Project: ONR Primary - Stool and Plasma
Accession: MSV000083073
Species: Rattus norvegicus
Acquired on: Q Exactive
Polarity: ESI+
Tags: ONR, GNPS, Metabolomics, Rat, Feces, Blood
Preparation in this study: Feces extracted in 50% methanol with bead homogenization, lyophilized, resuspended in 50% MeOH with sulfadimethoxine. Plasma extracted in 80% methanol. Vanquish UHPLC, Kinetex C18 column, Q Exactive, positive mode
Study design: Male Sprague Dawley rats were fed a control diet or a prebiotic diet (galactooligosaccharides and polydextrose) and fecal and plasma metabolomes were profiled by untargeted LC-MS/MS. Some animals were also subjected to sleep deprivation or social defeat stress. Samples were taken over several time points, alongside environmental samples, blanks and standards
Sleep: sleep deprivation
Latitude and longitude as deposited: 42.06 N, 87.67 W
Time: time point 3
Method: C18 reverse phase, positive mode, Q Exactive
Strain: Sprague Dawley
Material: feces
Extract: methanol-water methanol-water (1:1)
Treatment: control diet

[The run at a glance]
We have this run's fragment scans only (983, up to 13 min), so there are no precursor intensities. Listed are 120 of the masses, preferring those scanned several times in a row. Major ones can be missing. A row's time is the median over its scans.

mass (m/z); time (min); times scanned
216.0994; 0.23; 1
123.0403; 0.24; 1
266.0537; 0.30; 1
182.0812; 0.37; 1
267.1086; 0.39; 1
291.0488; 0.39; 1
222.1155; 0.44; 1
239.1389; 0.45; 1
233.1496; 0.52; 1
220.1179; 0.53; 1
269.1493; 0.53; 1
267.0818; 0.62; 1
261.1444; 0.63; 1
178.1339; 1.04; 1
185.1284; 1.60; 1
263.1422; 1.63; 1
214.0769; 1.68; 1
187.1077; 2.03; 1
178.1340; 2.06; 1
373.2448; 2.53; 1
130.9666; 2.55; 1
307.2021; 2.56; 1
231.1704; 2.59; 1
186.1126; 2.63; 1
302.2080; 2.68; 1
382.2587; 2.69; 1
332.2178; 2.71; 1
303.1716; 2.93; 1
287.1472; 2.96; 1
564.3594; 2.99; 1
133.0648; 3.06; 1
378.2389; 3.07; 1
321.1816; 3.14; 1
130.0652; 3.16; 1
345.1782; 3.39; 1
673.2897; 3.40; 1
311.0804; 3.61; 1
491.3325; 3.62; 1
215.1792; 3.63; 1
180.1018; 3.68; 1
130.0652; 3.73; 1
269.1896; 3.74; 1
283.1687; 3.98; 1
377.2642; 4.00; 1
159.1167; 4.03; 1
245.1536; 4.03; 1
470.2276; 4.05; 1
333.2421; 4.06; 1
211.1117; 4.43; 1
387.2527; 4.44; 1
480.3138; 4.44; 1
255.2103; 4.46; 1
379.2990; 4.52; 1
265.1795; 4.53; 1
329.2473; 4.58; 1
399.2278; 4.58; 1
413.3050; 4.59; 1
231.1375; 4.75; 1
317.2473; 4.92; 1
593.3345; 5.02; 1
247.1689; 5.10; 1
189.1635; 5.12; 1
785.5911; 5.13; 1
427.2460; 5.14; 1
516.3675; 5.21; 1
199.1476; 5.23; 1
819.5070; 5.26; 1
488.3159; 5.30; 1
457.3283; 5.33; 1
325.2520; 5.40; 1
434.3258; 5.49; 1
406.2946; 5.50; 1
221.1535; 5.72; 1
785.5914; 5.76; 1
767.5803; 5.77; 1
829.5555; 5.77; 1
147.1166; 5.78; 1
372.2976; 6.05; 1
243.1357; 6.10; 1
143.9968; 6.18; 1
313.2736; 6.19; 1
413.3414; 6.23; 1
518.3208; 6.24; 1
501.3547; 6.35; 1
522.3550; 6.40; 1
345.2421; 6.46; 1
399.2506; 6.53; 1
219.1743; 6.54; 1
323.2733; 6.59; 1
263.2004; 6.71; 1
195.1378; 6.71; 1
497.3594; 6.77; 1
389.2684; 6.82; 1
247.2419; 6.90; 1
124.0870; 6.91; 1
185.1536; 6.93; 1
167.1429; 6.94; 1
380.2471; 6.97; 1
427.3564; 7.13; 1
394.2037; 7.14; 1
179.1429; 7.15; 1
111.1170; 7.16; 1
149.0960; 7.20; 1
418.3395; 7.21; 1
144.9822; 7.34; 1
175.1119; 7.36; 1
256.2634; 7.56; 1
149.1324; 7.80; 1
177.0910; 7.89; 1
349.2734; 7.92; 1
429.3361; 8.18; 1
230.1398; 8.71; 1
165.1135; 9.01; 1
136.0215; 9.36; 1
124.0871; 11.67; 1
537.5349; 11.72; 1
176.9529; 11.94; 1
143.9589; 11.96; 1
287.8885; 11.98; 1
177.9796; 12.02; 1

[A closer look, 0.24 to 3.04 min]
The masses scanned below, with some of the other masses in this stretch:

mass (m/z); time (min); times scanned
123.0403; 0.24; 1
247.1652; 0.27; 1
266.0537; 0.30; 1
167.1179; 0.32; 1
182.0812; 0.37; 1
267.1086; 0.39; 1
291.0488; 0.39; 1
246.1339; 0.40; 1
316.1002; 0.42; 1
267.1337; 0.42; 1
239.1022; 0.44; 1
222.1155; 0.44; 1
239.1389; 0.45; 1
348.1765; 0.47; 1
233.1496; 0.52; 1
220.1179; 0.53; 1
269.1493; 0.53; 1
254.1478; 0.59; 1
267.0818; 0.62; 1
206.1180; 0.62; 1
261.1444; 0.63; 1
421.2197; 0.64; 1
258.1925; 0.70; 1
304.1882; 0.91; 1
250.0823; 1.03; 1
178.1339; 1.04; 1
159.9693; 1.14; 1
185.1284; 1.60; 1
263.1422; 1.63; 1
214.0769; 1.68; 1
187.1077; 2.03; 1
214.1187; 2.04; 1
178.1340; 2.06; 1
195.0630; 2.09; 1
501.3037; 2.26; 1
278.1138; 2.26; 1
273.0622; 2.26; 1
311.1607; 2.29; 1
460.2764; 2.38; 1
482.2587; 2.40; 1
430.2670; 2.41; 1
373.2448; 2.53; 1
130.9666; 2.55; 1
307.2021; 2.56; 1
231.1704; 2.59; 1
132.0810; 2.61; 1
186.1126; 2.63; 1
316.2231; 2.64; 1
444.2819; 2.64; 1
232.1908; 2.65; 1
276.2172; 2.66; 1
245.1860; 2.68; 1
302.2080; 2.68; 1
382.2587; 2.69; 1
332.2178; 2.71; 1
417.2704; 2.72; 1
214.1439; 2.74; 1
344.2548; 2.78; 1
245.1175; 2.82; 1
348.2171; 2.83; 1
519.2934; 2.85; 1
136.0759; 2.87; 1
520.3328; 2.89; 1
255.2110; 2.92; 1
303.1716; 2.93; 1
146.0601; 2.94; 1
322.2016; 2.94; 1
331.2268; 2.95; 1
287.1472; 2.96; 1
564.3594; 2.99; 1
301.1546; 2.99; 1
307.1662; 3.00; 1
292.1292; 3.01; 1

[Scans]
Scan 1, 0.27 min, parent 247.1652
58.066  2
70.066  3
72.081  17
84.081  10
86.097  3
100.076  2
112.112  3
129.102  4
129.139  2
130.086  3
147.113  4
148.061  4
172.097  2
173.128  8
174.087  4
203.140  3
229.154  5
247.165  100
Likely formula C11H22N2O4 ([M+H]+, ion C11H23N2O4+).
Peaks:
- 247.165 C11H23N2O4+ precursor
- 229.154 C11H21N2O3+
- 203.140 C9H19N2O3+
- 173.128 C8H17N2O2+
- 172.097 C8H14NO3+
- 148.061 C5H10NO4+
- 147.113 C6H15N2O2+
- 130.086 C6H12NO2+
- 129.139 C7H17N2+
- 129.102 C6H13N2O+
- 112.112 C7H14N+
- 100.076 C5H10NO+
- 86.097 C5H12N+
- 84.081 C5H10N+
- 72.081 C4H10N+
- 70.066 C4H8N+
- 58.066 C3H8N+

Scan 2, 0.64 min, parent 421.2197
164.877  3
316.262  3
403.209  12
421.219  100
Ion formula C21H34NaO7+; adduct and structure open.
Peaks:
- 421.219 C21H34NaO7+ precursor
- 403.209 C21H32NaO6+

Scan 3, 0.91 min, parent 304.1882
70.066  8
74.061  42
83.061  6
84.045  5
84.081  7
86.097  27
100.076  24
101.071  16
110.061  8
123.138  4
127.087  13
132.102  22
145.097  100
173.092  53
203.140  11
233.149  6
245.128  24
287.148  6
Likely formula C13H25N3O5 ([M+H]+, ion C13H26N3O5+). Likely class: Polypeptides.
Candidates for C13H25N3O5 [M+H]+, with the chance of each:
- Ala-Thr-Leu, CC(C)CC(NC(=O)C(NC(=O)C(C)N)C(C)O)C(=O)O (0.11)
- Thr-Ala-Leu, CC(C)CC(NC(=O)C(C)NC(=O)C(N)C(C)O)C(=O)O (0.06)
- Ala-Thr-Ile, CCC(C)C(NC(=O)C(NC(=O)C(C)N)C(C)O)C(=O)O (0.04)
- something else (0.79)
Peaks:
- 233.149 C10H21N2O4+
- 173.092 C7H13N2O3+
- 145.097 C6H13N2O2+
- 132.102 C6H14NO2+
- 127.087 C6H11N2O+
- 110.061 C6H8NO+
- 101.071 C4H9N2O+
- 100.076 C5H10NO+
- 86.097 C5H12N+
- 84.081 C5H10N+
- 84.045 C4H6NO+
- 83.061 C4H7N2+
- 74.061 C3H8NO+
- 70.066 C4H8N+

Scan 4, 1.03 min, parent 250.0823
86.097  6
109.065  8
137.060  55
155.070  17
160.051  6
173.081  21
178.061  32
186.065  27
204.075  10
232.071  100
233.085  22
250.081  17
Ion formula C11H12N3O4+; adduct and structure open.
Peaks:
- 250.081 C11H12N3O4+ precursor
- 232.071 C11H10N3O3+
- 178.061 C8H8N3O2+
- 160.051 C8H6N3O+
- 155.070 C8H11O3+
- 137.060 C8H9O2+
- 109.065 C7H9O+

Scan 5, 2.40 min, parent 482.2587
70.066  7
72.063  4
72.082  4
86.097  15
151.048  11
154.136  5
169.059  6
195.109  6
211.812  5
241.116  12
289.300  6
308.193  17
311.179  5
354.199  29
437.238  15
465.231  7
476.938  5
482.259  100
Likely formula C20H37N5O7 ([M+Na]+, ion C20H37N5NaO7+).
Peaks:
- 482.259 C20H37N5NaO7+ precursor
- 437.238 C19H34N4NaO6+
- 354.199 C12H28N5O7+
- 308.193 C11H26N5O5+
- 241.116 C9H18N2NaO4+
- 195.109 C5H15N4O4+
- 169.059 C5H10N2NaO3+
- 151.048 C5H8N2NaO2+
- 86.097 C5H12N+
- 72.082 C4H10N+
- 70.066 C4H8N+

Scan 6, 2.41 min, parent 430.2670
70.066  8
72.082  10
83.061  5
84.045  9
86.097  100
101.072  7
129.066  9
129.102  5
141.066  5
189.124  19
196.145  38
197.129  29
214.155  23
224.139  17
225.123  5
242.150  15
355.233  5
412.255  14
Likely formula C19H35N5O6 ([M+H]+, ion C19H36N5O6+). Likely class: Polypeptides.
Candidates for C19H35N5O6 [M+H]+, with the chance of each:
- CC(C)CC(NC(=O)C(N)CCC(N)=O)C(=O)NC(CC(C)C)C(=O)NCC(=O)O (0.17)
- something else (0.83)
Peaks:
- 412.255 C19H34N5O5+
- 242.150 C11H20N3O3+
- 225.123 C11H17N2O3+
- 224.139 C11H18N3O2+
- 214.155 C10H20N3O2+
- 197.129 C10H17N2O2+
- 196.145 C10H18N3O+
- 189.124 C8H17N2O3+
- 141.066 C6H9N2O2+
- 129.102 C6H13N2O+
- 129.066 C5H9N2O2+
- 101.072 C4H9N2O+
- 86.097 C5H12N+
- 84.045 C4H6NO+
- 83.061 C4H7N2+
- 72.082 C4H10N+
- 70.066 C4H8N+

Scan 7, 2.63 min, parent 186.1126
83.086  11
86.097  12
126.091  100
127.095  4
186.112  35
Ion formula C9H16NO3+; adduct and structure open.
Peaks:
- 186.112 C9H16NO3+ precursor
- 126.091 C7H12NO+
- 86.097 C5H12N+
- 83.086 C6H11+

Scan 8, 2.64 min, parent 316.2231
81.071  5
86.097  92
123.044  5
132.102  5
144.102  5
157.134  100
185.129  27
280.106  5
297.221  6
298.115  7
Likely formula C15H29N3O4 ([M+H]+, ion C15H30N3O4+).
Candidates for C15H29N3O4 [M+H]+, with the chance of each:
- Ala-Ile-Ile, CCC(C)C(NC(=O)C(NC(=O)C(C)N)C(C)CC)C(=O)O (0.08)
- Ala-Ile-Leu, CCC(C)C(NC(=O)C(C)N)C(=O)NC(CC(C)C)C(=O)O (0.06)
- Ala-Leu-Ile, CCC(C)C(NC(=O)C(CC(C)C)NC(=O)C(C)N)C(=O)O (0.05)
- Ala-Leu-Leu, CC(C)CC(NC(=O)C(CC(C)C)NC(=O)C(C)N)C(=O)O (0.03)
- something else (0.78)
Peaks:
- 185.129 C9H17N2O2+
- 157.134 C8H17N2O+
- 144.102 C7H14NO2+
- 132.102 C6H14NO2+
- 123.044 C7H7O2+
- 86.097 C5H12N+
- 81.071 C6H9+

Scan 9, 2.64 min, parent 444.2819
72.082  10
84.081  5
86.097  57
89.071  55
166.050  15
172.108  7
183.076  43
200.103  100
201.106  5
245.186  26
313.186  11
Likely formula C20H37N5O6 ([M+H]+, ion C20H38N5O6+).
Candidates for C20H37N5O6 [M+H]+, with the chance of each:
- CC(C)CC(NC(=O)C(CC(C)C)NC(=O)C(CCC(N)=O)NC(=O)C(C)N)C(=O)O (in silico) (0.07)
- CCC(C)C(NC(=O)C(CC(C)C)NC(=O)C(CCC(N)=O)NC(=O)C(C)N)C(=O)O (in silico) (0.03)
- something else (0.90)
Peaks:
- 245.186 C12H25N2O3+
- 200.103 C8H14N3O3+
- 183.076 C8H11N2O3+
- 172.108 C7H14N3O2+
- 166.050 C8H8NO3+
- 89.071 C3H9N2O+
- 86.097 C5H12N+
- 84.081 C5H10N+
- 72.082 C4H10N+

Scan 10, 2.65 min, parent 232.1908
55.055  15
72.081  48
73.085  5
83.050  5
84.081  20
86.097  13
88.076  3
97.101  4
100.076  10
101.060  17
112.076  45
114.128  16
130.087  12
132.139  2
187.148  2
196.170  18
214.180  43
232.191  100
Likely formula C12H25NO3 ([M+H]+, ion C12H26NO3+).
Peaks:
- 232.191 C12H26NO3+ precursor
- 214.180 C12H24NO2+
- 196.170 C12H22NO+
- 132.139 C7H18NO+
- 130.087 C6H12NO2+
- 114.128 C7H16N+
- 112.076 C6H10NO+
- 101.060 C5H9O2+
- 100.076 C5H10NO+
- 97.101 C7H13+
- 88.076 C4H10NO+
- 86.097 C5H12N+
- 84.081 C5H10N+
- 83.050 C5H7O+
- 72.081 C4H10N+
- 55.055 C4H7+

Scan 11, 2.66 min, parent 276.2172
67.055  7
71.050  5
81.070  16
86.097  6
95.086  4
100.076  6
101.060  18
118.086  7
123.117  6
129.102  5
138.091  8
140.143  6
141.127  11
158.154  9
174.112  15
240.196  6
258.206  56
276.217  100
Likely formula C14H29NO4 ([M+H]+, ion C14H30NO4+).
Peaks:
- 276.217 C14H30NO4+ precursor
- 258.206 C14H28NO3+
- 240.196 C14H26NO2+
- 174.112 C8H16NO3+
- 158.154 C9H20NO+
- 141.127 C9H17O+
- 140.143 C9H18N+
- 138.091 C8H12NO+
- 123.117 C9H15+
- 118.086 C5H12NO2+
- 101.060 C5H9O2+
- 100.076 C5H10NO+
- 95.086 C7H11+
- 86.097 C5H12N+
- 81.070 C6H9+
- 71.050 C4H7O+
- 67.055 C5H7+

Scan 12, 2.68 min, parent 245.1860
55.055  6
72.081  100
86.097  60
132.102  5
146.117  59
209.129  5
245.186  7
Ion formula C12H25N2O3+; adduct and structure open. Likely class: Carboxylic acids and derivatives.
Peaks:
- 245.186 C12H25N2O3+ precursor
- 146.117 C7H16NO2+
- 132.102 C6H14NO2+
- 86.097 C5H12N+
- 72.081 C4H10N+
- 55.055 C4H7+

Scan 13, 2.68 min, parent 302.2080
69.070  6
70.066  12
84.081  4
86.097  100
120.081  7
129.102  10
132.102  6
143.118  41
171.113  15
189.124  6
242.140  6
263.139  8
Likely formula C14H27N3O4 ([M+H]+, ion C14H28N3O4+).
Candidates for C14H27N3O4 [M+H]+, with the chance of each:
- Gly-Ile-Ile, CCC(C)C(NC(=O)C(NC(=O)CN)C(C)CC)C(=O)O (0.17)
- Gly-Leu-Ile, CCC(C)C(NC(=O)C(CC(C)C)NC(=O)CN)C(=O)O (0.05)
- Gly-Ile-Leu, CCC(C)C(NC(=O)CN)C(=O)NC(CC(C)C)C(=O)O (0.04)
- something else (0.74)
Peaks:
- 242.140 C12H20NO4+
- 189.124 C8H17N2O3+
- 171.113 C8H15N2O2+
- 143.118 C7H15N2O+
- 132.102 C6H14NO2+
- 129.102 C6H13N2O+
- 120.081 C8H10N+
- 86.097 C5H12N+
- 84.081 C5H10N+
- 70.066 C4H8N+
- 69.070 C5H9+

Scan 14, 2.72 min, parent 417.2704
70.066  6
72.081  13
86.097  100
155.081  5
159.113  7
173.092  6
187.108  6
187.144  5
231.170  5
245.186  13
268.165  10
Likely formula C19H36N4O6 ([M+H]+, ion C19H37N4O6+). Likely class: Polypeptides.
Candidates for C19H36N4O6 [M+H]+, with the chance of each:
- CCC(C)C(NC(=O)C(CC(C)C)NC(=O)C(NC(=O)C(C)N)C(C)O)C(=O)O (in silico) (0.07)
- CCC(C)C(NC(=O)C(NC(=O)C(C)N)C(C)O)C(=O)NC(CC(C)C)C(=O)O (in silico) (0.04)
- CCC(C)C(NC(=O)C(NC(=O)C(NC(=O)C(C)N)C(C)O)C(C)CC)C(=O)O (in silico) (0.03)
- something else (0.86)
Peaks:
- 268.165 C13H22N3O3+
- 245.186 C12H25N2O3+
- 231.170 C11H23N2O3+
- 187.144 C9H19N2O2+
- 187.108 C8H15N2O3+
- 173.092 C7H13N2O3+
- 159.113 C7H15N2O2+
- 155.081 C7H11N2O2+
- 86.097 C5H12N+
- 72.081 C4H10N+
- 70.066 C4H8N+

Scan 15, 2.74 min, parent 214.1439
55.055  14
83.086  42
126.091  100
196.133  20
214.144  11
Ion formula C11H20NO3+; adduct and structure open.
Peaks:
- 214.144 C11H20NO3+ precursor
- 196.133 C11H18NO2+
- 126.091 C7H12NO+
- 83.086 C6H11+
- 55.055 C4H7+

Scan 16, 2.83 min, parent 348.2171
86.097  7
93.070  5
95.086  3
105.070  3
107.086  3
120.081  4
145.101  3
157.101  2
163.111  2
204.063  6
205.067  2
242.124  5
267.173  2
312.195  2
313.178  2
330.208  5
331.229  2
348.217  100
Ion formula C20H30NO4+; adduct and structure open.
Candidates for C20H29NO4 [M+H]+, with the chance of each:
- CC12CCC3C(CCC45OC4C(=O)C(C(N)=O)CC35C)C1CCC2O (0.22)
- CC12CCC3C(CCC45OC4C(O)=C(C(N)=O)CC35C)C1CCC2O (0.14)
- something else (0.64)
Peaks:
- 348.217 C20H30NO4+ precursor
- 330.208 C20H28NO3+
- 163.111 C11H15O+
- 157.101 C12H13+
- 145.101 C11H13+
- 120.081 C8H10N+
- 107.086 C8H11+
- 105.070 C8H9+
- 95.086 C7H11+
- 93.070 C7H9+
- 86.097 C5H12N+

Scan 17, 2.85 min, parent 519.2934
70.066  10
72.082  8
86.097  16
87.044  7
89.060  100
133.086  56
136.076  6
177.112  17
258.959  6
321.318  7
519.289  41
Fragments with one fitting formula: 136.076 C8H10NO+, 133.086 C6H13O3+, 89.060 C4H9O2+, 87.044 C4H7O2+, 86.097 C5H12N+, 70.066 C4H8N+. Possible markers: 133.086 (polyethylene glycol unit), 89.060 (polyethylene glycol unit), 86.097 (leucine or isoleucine immonium). Formula: undetermined. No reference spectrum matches.

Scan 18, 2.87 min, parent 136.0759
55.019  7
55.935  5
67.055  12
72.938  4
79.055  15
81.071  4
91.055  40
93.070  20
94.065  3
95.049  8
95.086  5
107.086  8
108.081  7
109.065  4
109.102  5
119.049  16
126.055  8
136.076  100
Ion formula C8H10NO+; adduct and structure open.
Peaks:
- 136.076 C8H10NO+ precursor
- 119.049 C8H7O+
- 109.065 C7H9O+
- 108.081 C7H10N+
- 95.049 C6H7O+
- 94.065 C6H8N+
- 93.070 C7H9+
- 91.055 C7H7+
- 81.071 C6H9+
- 79.055 C6H7+
- 67.055 C5H7+
- 55.019 C3H3O+

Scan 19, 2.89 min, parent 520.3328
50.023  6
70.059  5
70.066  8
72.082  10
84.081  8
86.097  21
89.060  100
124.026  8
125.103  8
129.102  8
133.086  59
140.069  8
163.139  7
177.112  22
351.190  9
Ion formula C22H50NO12+; adduct and structure open. Likely class: Organooxygen compounds.
Peaks:
- 177.112 C8H17O4+
- 133.086 C6H13O3+
- 89.060 C4H9O2+

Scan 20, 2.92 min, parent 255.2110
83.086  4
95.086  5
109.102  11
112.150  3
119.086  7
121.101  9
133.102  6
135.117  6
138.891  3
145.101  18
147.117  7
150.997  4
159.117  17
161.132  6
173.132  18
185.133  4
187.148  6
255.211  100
Ion formula C19H27+; adduct and structure open. Likely class: Steroids and steroid derivatives.
Candidates for C19H30O2 [M+H-2H2O]+, with the chance of each:
- androst-5-en-3beta,17beta-diol, CC12CCC(O)CC1=CCC1C2CCC2(C)C(O)CCC12 (0.25)
- CC12CCCCC1=CC(O)C1C2CCC2(C)C(O)CCC12 (0.04)
- CC12CCCC1C1C(O)CC3=CC(O)CCC3(C)C1CC2 (in silico) (0.03)
- something else (0.68)
Peaks:
- 255.211 C19H27+ precursor
- 187.148 C14H19+
- 185.133 C14H17+
- 173.132 C13H17+
- 161.132 C12H17+
- 159.117 C12H15+
- 147.117 C11H15+
- 145.101 C11H13+
- 135.117 C10H15+
- 133.102 C10H13+
- 121.101 C9H13+
- 119.086 C9H11+
- 109.102 C8H13+
- 95.086 C7H11+
- 83.086 C6H11+

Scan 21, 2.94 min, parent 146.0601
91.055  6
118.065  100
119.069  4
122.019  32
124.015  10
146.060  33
Ion formula C9H8NO+; adduct and structure open. Likely class: Indoles and derivatives.
Peaks:
- 146.060 C9H8NO+ precursor
- 118.065 C8H8N+
- 91.055 C7H7+

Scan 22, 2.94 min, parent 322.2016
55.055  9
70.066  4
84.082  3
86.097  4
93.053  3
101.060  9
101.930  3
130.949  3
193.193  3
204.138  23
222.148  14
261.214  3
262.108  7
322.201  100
Ion formula C18H28NO4+; adduct and structure open.
Peaks:
- 322.201 C18H28NO4+ precursor
- 204.138 C13H18NO+
- 101.060 C5H9O2+
- 86.097 C5H12N+
- 84.082 C5H10N+
- 70.066 C4H8N+
- 55.055 C4H7+

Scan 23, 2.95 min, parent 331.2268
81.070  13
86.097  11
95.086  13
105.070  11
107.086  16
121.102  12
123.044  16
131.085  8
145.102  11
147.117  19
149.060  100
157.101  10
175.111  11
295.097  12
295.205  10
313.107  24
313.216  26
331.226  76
Formula only (level 4): ion C21H31O3+; adduct uncertain.
Peaks:
- 331.226 C21H31O3+ precursor
- 175.111 C12H15O+
- 157.101 C12H13+
- 149.060 C9H9O2+
- 147.117 C11H15+
- 145.102 C11H13+
- 131.085 C10H11+
- 123.044 C7H7O2+
- 121.102 C9H13+
- 107.086 C8H11+
- 105.070 C8H9+
- 95.086 C7H11+
- 81.070 C6H9+

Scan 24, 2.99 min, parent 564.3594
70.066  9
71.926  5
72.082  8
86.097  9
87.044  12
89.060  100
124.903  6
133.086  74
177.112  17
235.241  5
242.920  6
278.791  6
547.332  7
Best structure, with high confidence: dodecaethylene glycol, OCCOCCOCCOCCOCCOCCOCCOCCOCCOCCOCCOCCO (C24H50O13, [M+NH4]+). Likely class: Organooxygen compounds.
Candidates for C24H50O13 [M+NH4]+, with the chance of each:
- dodecaethylene glycol, OCCOCCOCCOCCOCCOCCOCCOCCOCCOCCOCCOCCO (0.95)
- something else (0.05)
Peaks:
- 547.332 C24H51O13+
- 177.112 C8H17O4+ from *CCOCCOCCOCCO
- 133.086 C6H13O3+ from *CCOCCOCCO
- 89.060 C4H9O2+ from *CCOCCO
- 87.044 C4H7O2+

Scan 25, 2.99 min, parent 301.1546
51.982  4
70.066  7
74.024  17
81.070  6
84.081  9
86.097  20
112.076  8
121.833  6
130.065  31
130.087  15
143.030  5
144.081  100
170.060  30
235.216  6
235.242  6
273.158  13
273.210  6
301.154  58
Ion formula C17H21N2O3+; adduct and structure open.
Peaks:
- 301.154 C17H21N2O3+ precursor
- 170.060 C11H8NO+
- 144.081 C10H10N+
- 130.087 C6H12NO2+
- 130.065 C9H8N+
- 112.076 C6H10NO+
- 86.097 C5H12N+
- 84.081 C5H10N+
- 81.070 C6H9+
- 74.024 C2H4NO2+
- 70.066 C4H8N+

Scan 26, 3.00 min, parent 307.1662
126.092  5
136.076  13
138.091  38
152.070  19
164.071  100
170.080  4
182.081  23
Ion formula C16H23N2O4+; adduct and structure open.
Peaks:
- 182.081 C9H12NO3+
- 164.071 C9H10NO2+
- 152.070 C8H10NO2+
- 138.091 C8H12NO+
- 136.076 C8H10NO+
- 126.092 C7H12NO+

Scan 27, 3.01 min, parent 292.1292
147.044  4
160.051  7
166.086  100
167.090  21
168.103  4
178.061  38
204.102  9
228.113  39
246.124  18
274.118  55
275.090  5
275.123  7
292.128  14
Likely formula C14H17N3O4 ([M+H]+, ion C14H18N3O4+).
Peaks:
- 292.128 C14H18N3O4+ precursor
- 274.118 C14H16N3O3+
- 246.124 C13H16N3O2+
- 228.113 C13H14N3O+
- 204.102 C12H14NO2+
- 178.061 C8H8N3O2+
- 166.086 C9H12NO2+
- 160.051 C8H6N3O+
- 147.044 C9H7O2+

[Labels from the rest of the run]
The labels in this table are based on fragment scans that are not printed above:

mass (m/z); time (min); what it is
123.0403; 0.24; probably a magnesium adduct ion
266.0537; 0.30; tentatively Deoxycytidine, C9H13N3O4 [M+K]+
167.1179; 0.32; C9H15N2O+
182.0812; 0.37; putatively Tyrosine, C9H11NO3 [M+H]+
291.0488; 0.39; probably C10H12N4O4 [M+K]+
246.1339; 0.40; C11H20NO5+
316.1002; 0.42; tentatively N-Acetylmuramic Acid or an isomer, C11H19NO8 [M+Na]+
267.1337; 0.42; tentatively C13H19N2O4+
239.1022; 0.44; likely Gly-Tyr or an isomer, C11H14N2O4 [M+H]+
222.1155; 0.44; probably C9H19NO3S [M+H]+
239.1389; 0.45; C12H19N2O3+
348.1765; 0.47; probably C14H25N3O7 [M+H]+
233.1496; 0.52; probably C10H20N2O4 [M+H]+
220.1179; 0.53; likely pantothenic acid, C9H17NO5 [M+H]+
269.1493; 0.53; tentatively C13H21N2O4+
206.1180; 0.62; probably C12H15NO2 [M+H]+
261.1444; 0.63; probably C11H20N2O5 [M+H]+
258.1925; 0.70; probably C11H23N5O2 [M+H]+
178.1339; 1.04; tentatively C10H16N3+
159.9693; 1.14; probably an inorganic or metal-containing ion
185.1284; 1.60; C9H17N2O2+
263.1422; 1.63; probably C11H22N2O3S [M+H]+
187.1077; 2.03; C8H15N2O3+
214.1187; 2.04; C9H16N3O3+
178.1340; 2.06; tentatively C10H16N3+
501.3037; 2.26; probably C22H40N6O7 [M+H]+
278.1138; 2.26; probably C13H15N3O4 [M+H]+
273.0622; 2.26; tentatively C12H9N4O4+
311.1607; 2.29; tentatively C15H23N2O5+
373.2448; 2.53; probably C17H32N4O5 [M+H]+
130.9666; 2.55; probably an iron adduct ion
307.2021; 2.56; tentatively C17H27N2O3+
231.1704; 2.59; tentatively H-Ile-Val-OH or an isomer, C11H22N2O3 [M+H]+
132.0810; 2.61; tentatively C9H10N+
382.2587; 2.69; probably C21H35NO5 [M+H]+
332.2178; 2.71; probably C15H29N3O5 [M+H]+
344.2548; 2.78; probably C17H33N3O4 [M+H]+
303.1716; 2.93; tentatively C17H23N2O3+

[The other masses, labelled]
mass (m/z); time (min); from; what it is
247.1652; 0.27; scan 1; probably C11H22N2O4 [M+H]+
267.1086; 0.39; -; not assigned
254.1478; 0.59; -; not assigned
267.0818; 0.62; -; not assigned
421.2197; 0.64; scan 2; C21H34NaO7+
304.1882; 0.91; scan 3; probably C13H25N3O5 [M+H]+
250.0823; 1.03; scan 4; C11H12N3O4+
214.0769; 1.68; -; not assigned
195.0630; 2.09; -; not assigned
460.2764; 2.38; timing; probably [M+H]+ of the molecule that gives 482.2587 (C20H37N5O7)
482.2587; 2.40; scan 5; probably C20H37N5O7 [M+Na]+
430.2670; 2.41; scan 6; probably C19H35N5O6 [M+H]+
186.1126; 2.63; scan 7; C9H16NO3+
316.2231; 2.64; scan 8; probably C15H29N3O4 [M+H]+
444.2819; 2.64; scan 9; probably C20H37N5O6 [M+H]+
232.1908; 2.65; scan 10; probably C12H25NO3 [M+H]+
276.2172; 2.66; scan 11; probably C14H29NO4 [M+H]+
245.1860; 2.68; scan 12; C12H25N2O3+
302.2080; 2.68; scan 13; probably C14H27N3O4 [M+H]+
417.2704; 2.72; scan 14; probably C19H36N4O6 [M+H]+
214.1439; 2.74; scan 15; C11H20NO3+
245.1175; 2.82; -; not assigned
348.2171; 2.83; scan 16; C20H30NO4+
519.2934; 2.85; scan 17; not assigned
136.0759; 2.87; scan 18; C8H10NO+
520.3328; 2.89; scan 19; C22H50NO12+
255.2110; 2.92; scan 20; C19H27+
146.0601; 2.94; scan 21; C9H8NO+
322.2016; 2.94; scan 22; C18H28NO4+
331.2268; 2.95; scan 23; C21H31O3+
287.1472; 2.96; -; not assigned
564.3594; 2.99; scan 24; dodecaethylene glycol, C24H50O13 [M+NH4]+, usually a lab contaminant
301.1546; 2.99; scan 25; C17H21N2O3+
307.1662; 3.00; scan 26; C16H23N2O4+
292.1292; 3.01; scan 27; probably C14H17N3O4 [M+H]+

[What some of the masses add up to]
- At 2.40 min, 2 masses probably come from one molecule, C20H37N5O7: 482.2587 [M+Na]+ and 460.2764 [M+H]+.